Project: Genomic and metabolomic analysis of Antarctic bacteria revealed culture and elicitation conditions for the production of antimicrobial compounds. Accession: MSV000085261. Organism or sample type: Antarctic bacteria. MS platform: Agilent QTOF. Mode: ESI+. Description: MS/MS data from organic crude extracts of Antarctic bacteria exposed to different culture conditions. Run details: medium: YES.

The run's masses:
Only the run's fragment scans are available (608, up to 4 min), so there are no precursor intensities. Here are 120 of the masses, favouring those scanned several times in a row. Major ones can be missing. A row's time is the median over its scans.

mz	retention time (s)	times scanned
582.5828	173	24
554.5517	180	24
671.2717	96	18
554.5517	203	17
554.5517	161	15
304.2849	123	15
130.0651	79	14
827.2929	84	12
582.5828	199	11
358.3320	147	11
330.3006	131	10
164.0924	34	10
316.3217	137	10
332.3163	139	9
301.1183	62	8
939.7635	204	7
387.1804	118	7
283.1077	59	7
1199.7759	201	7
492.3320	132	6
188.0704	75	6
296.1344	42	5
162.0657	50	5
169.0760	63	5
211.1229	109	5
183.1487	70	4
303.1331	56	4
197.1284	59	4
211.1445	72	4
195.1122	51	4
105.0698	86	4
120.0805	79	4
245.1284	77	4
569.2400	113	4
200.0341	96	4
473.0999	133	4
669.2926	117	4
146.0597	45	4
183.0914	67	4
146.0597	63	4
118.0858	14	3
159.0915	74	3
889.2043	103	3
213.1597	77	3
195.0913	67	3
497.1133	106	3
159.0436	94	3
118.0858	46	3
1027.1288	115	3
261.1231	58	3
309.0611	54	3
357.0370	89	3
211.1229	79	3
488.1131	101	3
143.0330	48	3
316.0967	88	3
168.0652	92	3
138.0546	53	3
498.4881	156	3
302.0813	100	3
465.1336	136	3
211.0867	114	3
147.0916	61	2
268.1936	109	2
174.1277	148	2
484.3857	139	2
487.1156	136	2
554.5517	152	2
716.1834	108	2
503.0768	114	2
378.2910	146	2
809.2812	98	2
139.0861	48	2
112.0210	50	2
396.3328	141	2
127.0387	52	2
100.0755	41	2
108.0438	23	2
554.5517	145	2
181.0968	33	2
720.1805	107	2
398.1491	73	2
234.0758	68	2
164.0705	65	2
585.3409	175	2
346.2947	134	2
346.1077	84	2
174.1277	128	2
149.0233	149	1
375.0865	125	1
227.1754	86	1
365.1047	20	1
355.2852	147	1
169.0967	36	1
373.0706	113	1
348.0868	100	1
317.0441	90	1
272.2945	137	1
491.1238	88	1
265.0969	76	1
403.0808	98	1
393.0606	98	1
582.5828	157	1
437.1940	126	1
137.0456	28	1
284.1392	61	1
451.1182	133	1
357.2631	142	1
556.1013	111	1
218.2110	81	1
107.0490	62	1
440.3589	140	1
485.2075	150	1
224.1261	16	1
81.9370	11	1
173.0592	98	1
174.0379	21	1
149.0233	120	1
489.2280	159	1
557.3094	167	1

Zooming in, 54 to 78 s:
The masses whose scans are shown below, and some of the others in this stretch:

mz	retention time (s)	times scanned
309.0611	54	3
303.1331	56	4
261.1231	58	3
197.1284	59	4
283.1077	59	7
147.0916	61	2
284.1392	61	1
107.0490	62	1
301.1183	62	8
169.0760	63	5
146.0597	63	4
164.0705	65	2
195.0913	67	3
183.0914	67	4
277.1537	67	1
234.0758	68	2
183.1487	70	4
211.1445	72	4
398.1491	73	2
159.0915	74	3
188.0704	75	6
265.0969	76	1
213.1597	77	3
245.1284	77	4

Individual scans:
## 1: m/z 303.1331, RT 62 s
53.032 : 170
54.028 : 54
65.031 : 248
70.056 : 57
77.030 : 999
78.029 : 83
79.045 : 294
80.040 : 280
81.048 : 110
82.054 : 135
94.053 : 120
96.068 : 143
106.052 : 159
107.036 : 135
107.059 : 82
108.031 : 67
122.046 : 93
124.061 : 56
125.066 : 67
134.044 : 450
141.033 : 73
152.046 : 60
Best ion formula, uncertain: C16H19N2O4+. Another ion of the same compound would help confirm this. Some main peaks are unassigned, so the spectrum may be mixed.

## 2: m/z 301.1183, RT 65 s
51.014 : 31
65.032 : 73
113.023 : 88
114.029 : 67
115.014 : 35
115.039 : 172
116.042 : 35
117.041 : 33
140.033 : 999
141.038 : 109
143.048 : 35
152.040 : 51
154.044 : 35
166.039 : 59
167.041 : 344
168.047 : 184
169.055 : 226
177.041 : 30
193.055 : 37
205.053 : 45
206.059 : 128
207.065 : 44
Ion C16H17N2O4+, likely [M+H]+ of C16H16N2O4; structure open. Estimated probability 0.93. Class: Harmala alkaloids. This scan alone may not settle the call.
Possible structures for C16H16N2O4 [M+H]+ (probability):
3,4,5-trihydroxy-1-(9H-pyrido[3,4-b]indol-1-yl)pentan-1-one, O=C(CC(O)C(O)CO)c1nccc2c1[nH]c1ccccc12, p=0.42
other, p=0.58

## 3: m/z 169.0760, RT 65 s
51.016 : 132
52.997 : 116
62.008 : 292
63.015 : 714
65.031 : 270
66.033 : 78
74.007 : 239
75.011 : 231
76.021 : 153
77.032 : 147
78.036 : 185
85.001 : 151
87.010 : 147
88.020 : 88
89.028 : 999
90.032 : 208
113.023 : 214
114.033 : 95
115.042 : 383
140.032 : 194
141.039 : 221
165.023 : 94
The ion is C11H9N2+. This scan alone may not settle the call. Some main peaks are unassigned, so the spectrum may be mixed.

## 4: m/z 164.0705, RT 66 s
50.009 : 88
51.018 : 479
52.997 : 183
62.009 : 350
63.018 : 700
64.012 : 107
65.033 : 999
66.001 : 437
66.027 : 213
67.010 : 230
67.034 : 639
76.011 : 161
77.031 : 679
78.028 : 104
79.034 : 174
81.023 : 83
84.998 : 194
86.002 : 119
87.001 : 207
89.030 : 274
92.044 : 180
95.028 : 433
Best ion formula, uncertain: C9H10NO2+. This scan alone may not settle the call. Some main peaks are unassigned, so the spectrum may be mixed.

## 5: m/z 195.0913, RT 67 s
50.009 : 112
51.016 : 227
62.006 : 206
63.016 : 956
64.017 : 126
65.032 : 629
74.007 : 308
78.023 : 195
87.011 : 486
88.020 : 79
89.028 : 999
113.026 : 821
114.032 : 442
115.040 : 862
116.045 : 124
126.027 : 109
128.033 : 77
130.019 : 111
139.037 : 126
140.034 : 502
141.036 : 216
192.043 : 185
The ion is C13H11N2+. This scan alone may not settle the call. Some main peaks are unassigned, so the spectrum may be mixed.

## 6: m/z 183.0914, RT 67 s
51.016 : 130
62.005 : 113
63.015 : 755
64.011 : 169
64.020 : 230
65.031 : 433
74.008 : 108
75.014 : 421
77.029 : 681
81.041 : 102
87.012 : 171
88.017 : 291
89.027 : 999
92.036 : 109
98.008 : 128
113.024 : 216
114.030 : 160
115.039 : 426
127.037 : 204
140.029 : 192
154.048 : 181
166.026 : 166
Best ion formula, uncertain: C12H11N2+. This scan alone may not settle the call. Some main peaks are unassigned, so the spectrum may be mixed.

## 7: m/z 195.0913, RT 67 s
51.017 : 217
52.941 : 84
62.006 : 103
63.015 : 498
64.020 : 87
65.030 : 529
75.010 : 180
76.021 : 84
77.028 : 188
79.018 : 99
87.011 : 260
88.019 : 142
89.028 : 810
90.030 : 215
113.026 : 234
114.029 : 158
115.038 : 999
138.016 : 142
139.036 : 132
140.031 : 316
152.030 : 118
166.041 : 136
The ion is C13H11N2+. This scan alone may not settle the call. Some main peaks are unassigned, so the spectrum may be mixed.

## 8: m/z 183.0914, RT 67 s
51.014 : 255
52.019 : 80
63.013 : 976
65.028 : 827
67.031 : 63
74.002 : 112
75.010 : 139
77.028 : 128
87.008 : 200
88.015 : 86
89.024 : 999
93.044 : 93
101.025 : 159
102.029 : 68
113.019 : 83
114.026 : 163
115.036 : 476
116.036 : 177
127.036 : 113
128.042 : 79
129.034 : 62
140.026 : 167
Best ion formula, uncertain: C12H11N2+. This scan alone may not settle the call. Some main peaks are unassigned, so the spectrum may be mixed.

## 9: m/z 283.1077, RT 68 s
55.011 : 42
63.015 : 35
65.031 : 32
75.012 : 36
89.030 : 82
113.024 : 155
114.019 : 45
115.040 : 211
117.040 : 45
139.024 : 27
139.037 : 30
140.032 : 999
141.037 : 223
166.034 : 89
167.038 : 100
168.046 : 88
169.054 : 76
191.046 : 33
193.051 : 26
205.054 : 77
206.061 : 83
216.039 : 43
Ion C16H15N2O3+, likely [M+H]+ of C16H14N2O3; structure open. Estimated probability 0.89. Class: Harmala alkaloids. This scan alone may not settle the call.

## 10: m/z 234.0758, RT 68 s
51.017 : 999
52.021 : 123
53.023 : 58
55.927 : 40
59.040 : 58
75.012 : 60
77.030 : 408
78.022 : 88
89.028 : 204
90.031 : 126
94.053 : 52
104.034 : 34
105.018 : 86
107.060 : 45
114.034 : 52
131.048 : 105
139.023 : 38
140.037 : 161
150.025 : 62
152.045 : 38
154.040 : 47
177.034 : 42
The ion is C12H12NO4+. This scan alone may not settle the call. Some main peaks are unassigned, so the spectrum may be mixed.

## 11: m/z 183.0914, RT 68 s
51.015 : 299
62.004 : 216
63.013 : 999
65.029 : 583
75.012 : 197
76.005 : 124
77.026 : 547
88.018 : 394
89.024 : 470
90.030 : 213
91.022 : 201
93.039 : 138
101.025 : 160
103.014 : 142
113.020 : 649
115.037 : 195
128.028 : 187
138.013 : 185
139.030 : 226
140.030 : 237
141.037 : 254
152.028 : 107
Best ion formula, uncertain: C12H11N2+. This scan alone may not settle the call. Some main peaks are unassigned, so the spectrum may be mixed.

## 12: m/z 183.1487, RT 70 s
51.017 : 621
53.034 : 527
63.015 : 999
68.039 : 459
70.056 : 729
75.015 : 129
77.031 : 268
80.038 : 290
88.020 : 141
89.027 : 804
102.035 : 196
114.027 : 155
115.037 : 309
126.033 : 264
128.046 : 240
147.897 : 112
Best ion formula, uncertain: C10H19N2O+. This scan alone may not settle the call. Some main peaks are unassigned, so the spectrum may be mixed.

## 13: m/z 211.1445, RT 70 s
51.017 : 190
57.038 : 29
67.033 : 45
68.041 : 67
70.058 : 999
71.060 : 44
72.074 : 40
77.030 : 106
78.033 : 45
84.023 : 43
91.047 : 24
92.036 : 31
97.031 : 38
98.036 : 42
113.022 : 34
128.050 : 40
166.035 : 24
Best ion formula, uncertain: C11H19N2O2+. This scan alone may not settle the call. Some main peaks are unassigned, so the spectrum may be mixed.

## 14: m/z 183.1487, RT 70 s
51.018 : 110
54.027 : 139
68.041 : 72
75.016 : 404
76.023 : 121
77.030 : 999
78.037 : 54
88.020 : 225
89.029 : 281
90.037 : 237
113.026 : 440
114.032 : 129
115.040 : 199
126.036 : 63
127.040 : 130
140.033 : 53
Best ion formula, uncertain: C10H19N2O+. This scan alone may not settle the call. Some main peaks are unassigned, so the spectrum may be mixed.

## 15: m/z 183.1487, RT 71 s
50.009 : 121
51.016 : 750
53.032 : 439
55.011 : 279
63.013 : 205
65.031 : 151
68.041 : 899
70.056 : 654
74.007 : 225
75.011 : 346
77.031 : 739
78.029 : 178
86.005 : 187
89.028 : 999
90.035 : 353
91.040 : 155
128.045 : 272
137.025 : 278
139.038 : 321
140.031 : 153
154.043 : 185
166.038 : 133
Best ion formula, uncertain: C10H19N2O+. This scan alone may not settle the call. Some main peaks are unassigned, so the spectrum may be mixed.

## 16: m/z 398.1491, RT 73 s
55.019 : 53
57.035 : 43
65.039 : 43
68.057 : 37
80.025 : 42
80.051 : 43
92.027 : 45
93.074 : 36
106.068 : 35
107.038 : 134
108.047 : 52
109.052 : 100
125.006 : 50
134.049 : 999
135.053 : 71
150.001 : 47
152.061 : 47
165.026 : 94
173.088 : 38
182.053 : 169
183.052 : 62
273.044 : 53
Peaks explained: 183.052 C6H7N4O3+, 108.047 C3H10NOS+, 55.019 C3H3O+. Ion C16H24N5O5S+, likely [M+H]+ of C16H23N5O5S; structure open. Estimated probability 0.80. Class: Purine nucleosides.
Possible structures for C16H23N5O5S [M+H]+ (probability):
2-Methylthioribosyl-trans-zeatin, CSc1nc(NCC=C(C)CO)c2ncn(C3OC(CO)C(O)C3O)c2n1, p=0.14
C=C(C)CC(O)Nc1nc(SC)nc2c1ncn2C1OC(CO)C(O)C1O, p=0.04
other, p=0.82

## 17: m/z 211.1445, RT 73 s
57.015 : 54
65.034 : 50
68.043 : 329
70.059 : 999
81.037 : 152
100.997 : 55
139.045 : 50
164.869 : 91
The ion is C11H19N2O2+. This scan alone may not settle the call. Some main peaks are unassigned, so the spectrum may be mixed.

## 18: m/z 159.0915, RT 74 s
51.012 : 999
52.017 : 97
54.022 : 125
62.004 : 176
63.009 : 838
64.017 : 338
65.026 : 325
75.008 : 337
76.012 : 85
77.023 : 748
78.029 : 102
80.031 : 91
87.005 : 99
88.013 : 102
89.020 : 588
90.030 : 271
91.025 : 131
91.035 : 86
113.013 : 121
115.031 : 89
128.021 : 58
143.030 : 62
Best ion formula, uncertain: C10H11N2+. Some main peaks are unassigned, so the spectrum may be mixed.

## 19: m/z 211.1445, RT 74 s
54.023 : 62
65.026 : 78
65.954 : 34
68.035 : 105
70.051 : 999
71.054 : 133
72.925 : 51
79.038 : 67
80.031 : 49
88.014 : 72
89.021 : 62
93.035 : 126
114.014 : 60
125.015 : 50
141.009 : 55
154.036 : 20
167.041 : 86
Best ion formula, uncertain: C11H19N2O2+. This scan alone may not settle the call. Estimated probability 0.77.

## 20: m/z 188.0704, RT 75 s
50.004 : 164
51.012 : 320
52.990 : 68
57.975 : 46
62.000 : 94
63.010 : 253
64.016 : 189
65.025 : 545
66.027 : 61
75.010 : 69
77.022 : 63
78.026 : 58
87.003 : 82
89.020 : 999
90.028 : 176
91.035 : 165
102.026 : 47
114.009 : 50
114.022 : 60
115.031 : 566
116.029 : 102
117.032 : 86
The ion is C11H10NO2+. This scan alone may not settle the call. Some main peaks are unassigned, so the spectrum may be mixed.

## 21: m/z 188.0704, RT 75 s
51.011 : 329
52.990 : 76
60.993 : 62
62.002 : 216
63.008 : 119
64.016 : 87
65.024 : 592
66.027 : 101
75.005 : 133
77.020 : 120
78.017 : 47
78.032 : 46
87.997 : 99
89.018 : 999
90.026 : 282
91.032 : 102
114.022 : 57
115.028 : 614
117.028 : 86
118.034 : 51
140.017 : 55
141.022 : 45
The ion is C11H10NO2+. This scan alone may not settle the call. Some main peaks are unassigned, so the spectrum may be mixed.

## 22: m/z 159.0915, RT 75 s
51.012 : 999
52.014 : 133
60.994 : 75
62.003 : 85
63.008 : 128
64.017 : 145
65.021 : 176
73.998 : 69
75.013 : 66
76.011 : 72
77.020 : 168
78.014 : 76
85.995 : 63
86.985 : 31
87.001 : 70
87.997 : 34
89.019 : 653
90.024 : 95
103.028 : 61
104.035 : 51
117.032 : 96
The ion is C10H11N2+. This scan alone may not settle the call. Some main peaks are unassigned, so the spectrum may be mixed.

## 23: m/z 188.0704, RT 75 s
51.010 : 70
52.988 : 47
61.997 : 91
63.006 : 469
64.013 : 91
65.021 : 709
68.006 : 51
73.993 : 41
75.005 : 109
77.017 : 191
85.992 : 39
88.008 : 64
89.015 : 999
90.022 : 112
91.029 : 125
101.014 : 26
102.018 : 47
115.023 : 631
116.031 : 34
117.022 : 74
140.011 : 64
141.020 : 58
The ion is C11H10NO2+. This scan alone may not settle the call. Some main peaks are unassigned, so the spectrum may be mixed.

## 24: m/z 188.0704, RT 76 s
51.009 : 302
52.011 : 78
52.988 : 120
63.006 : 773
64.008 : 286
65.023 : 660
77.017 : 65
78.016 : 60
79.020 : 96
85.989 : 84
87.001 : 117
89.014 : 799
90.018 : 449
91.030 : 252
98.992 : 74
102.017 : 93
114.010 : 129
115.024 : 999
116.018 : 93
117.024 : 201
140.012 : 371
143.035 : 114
The ion is C11H10NO2+. This scan alone may not settle the call. Some main peaks are unassigned, so the spectrum may be mixed.

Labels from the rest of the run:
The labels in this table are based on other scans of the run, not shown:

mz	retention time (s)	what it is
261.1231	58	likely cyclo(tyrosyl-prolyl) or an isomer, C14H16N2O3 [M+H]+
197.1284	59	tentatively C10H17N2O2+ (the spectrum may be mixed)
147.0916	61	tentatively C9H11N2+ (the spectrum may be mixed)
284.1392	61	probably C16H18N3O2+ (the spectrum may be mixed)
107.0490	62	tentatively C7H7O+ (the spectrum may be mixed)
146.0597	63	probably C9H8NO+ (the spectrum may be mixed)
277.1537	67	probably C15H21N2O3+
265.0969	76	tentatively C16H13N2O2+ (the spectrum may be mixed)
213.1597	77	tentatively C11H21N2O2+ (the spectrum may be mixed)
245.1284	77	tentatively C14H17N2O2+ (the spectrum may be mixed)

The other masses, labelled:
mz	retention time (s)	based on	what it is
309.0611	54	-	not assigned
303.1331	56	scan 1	tentatively C16H19N2O4+ (the spectrum may be mixed)
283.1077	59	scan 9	probably C16H14N2O3 [M+H]+
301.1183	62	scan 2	probably C16H16N2O4 [M+H]+
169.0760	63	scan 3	probably C11H9N2+ (the spectrum may be mixed)
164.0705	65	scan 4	tentatively C9H10NO2+ (the spectrum may be mixed)
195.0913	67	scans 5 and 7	probably C13H11N2+ (the spectrum may be mixed)
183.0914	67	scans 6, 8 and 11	tentatively C12H11N2+ (the spectrum may be mixed)
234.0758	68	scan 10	probably C12H12NO4+ (the spectrum may be mixed)
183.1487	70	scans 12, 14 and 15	tentatively C10H19N2O+ (the spectrum may be mixed)
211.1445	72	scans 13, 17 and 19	tentatively C11H19N2O2+ (the spectrum may be mixed)
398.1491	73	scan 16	probably C16H23N5O5S [M+H]+
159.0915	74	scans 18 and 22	tentatively C10H11N2+ (the spectrum may be mixed)
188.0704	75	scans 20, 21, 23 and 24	probably C11H10NO2+ (the spectrum may be mixed)